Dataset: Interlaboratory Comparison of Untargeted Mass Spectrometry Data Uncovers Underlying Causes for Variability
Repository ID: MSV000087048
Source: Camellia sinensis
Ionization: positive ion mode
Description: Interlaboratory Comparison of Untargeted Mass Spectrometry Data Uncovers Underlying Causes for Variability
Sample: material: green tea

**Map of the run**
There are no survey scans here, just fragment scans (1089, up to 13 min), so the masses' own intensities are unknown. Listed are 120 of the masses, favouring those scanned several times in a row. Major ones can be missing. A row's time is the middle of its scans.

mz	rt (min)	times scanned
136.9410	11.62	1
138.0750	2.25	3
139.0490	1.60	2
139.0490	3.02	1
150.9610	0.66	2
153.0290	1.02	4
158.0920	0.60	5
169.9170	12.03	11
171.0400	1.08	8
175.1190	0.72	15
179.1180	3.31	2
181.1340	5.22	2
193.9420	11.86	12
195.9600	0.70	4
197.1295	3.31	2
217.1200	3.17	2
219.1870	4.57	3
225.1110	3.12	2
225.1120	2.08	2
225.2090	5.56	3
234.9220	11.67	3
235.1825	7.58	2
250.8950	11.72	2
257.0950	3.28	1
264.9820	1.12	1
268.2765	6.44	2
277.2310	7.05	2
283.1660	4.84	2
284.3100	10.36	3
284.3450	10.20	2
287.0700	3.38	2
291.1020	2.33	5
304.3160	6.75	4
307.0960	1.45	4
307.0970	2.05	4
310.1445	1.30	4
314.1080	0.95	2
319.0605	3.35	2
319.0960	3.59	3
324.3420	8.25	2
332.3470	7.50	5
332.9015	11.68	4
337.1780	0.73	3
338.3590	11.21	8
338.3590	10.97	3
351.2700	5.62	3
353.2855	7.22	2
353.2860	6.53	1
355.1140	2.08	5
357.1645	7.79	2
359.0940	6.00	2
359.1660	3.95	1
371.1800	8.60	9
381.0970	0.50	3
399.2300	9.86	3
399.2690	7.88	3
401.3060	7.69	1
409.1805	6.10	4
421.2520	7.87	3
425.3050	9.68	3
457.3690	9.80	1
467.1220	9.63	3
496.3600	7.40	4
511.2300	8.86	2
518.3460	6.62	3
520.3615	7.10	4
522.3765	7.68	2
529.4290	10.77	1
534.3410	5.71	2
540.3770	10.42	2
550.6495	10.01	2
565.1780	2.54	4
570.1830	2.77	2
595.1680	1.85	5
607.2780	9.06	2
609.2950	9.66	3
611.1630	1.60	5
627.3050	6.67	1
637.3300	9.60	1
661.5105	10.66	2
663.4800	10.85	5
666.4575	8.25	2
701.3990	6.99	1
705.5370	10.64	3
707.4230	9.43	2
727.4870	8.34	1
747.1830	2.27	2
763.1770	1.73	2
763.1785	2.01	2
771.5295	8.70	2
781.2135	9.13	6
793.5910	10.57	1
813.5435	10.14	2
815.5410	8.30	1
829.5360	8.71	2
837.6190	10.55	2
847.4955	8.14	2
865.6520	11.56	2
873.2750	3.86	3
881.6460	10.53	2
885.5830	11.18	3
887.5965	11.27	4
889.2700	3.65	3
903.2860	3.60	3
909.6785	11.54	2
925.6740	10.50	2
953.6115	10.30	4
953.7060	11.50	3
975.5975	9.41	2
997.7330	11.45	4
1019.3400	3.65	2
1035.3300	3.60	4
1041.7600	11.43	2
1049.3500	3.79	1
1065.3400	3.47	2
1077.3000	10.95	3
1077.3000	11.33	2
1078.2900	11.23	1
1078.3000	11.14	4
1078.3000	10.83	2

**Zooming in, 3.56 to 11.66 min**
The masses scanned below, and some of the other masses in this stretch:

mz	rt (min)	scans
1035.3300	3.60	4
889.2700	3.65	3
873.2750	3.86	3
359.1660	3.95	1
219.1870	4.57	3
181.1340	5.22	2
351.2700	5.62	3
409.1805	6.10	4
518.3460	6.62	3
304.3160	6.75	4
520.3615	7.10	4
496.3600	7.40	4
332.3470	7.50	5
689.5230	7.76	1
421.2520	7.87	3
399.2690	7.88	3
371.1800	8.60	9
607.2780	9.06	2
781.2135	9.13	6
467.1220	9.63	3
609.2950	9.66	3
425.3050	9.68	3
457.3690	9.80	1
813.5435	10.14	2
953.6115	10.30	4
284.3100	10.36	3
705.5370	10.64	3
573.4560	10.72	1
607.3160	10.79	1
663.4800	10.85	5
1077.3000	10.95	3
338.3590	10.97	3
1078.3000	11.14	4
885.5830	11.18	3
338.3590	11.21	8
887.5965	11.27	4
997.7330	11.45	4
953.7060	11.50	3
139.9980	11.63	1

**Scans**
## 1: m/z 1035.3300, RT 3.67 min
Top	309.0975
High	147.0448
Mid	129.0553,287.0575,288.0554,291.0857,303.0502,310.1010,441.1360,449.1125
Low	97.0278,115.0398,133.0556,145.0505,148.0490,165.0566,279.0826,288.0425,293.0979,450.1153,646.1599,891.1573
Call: Best ion formula, uncertain: C48H59O25+. Estimated probability 0.65.
Assigned peaks: 449.1125 C14H25O16+ | 309.0975 C15H17O7+ | 303.0502 C15H11O7+ | 293.0979 C22H13O+ | 291.0857 C15H15O6+ | 287.0575 C15H11O6+ | 279.0826 C21H11O+ | 147.0448 C9H7O2+ | 145.0505 C6H9O4+ | 129.0553 C6H9O3+ | 115.0398 C5H7O3+ | 97.0278 C5H5O2+

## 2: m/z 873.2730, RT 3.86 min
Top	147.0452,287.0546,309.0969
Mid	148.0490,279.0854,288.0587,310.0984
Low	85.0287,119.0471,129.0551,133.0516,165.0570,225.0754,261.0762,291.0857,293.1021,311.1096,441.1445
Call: Best ion formula, uncertain: C42H49O20+. Another ion of the same compound would help confirm this. Estimated probability 0.70.
Assigned peaks: 309.0969 C15H17O7+ | 293.1021 C15H17O6+ | 291.0857 C15H15O6+ | 287.0546 C15H11O6+ | 279.0854 C14H15O6+ | 261.0762 C14H13O5+ | 147.0452 C9H7O2+ | 129.0551 C6H9O3+ | 85.0287 C4H5O2+

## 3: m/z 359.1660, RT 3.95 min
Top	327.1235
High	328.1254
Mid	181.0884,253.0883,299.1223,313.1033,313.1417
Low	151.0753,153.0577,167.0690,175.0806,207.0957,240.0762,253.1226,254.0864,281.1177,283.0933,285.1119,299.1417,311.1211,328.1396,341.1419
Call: Reads as metal adduct ion. Estimated probability 0.54.

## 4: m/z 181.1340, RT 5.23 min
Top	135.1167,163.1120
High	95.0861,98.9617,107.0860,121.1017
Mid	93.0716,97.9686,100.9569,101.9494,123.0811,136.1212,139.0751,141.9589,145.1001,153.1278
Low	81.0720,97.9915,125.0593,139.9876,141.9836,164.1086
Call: Best ion formula, uncertain: C10H17N2O+. Another ion of the same compound would help confirm this.

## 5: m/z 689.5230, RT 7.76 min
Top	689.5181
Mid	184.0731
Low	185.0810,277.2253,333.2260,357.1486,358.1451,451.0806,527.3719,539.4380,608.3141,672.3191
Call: Best ion formula, uncertain: C37H74N2O7P+. This scan alone may not settle the call. Estimated probability 0.71.
Assigned peaks: 689.5181 C37H74N2O7P+ precursor | 185.0810 C9H13O4+ | 184.0731 C5H15NO4P+

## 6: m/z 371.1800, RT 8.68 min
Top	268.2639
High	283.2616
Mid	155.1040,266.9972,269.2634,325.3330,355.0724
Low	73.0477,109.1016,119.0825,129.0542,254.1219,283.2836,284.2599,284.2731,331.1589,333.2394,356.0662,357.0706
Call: Reads as siloxane background ion. This scan alone may not settle the call. Estimated probability 0.93.

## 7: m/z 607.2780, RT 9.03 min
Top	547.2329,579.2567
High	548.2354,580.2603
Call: Reads as siloxane background ion. This scan alone may not settle the call. Estimated probability 0.93.

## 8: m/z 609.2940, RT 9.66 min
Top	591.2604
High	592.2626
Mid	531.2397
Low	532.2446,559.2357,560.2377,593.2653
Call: Reads as siloxane background ion. This scan alone may not settle the call. Estimated probability 0.87.

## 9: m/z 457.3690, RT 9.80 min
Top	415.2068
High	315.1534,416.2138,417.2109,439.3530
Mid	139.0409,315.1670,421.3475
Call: Best ion formula, uncertain: C30H49O3+. This scan alone may not settle the call.

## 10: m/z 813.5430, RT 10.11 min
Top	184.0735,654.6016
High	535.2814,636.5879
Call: Reads as siloxane background ion. This scan alone may not settle the call. Estimated probability 0.93.

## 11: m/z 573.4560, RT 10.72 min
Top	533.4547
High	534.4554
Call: Reads as siloxane background ion. This scan alone may not settle the call. Estimated probability 0.93.

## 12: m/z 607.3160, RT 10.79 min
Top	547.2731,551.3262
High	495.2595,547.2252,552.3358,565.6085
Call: Reads as siloxane background ion. This scan alone may not settle the call. Estimated probability 0.93.

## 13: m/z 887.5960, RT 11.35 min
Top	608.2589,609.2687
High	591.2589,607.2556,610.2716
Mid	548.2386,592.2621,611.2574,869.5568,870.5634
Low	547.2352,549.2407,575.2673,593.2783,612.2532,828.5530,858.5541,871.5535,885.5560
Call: Reads as siloxane background ion. This scan alone may not settle the call. Estimated probability 0.93.

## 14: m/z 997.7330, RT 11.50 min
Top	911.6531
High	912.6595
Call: Reads as siloxane background ion. This scan alone may not settle the call. Estimated probability 0.93.

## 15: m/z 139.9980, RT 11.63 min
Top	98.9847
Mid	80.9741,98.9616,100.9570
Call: Reads as inorganic or metal-containing ion. Estimated probability 0.80.

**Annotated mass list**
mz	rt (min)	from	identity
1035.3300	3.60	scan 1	tentatively C48H59O25+
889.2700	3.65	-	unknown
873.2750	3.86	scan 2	tentatively C42H49O20+
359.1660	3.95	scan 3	probably a metal adduct ion
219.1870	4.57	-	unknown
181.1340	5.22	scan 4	tentatively C10H17N2O+
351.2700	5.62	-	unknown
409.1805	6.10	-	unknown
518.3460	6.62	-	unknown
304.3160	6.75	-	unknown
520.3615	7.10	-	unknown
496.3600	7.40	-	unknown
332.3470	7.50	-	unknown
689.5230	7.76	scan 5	tentatively C37H74N2O7P+
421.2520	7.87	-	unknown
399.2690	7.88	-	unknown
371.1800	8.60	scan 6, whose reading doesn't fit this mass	unknown
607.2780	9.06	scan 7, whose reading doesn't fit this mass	unknown
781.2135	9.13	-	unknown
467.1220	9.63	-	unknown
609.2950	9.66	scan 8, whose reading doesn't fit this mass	unknown
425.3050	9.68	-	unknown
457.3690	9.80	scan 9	tentatively C30H49O3+
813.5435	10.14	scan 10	probably a siloxane background ion
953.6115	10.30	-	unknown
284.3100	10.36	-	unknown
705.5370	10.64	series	probably a PEG-type polymer or detergent, in a series with steps of C2H4O
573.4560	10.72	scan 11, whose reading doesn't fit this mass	probably a PEG-type polymer or detergent, in a series with steps of C2H4O
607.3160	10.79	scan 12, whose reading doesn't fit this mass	unknown
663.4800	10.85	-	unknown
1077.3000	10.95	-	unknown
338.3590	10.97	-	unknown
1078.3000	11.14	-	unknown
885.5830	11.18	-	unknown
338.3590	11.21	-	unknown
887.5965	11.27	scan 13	probably a siloxane background ion
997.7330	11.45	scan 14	probably a siloxane background ion
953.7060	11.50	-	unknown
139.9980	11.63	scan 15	probably an inorganic or metal-containing ion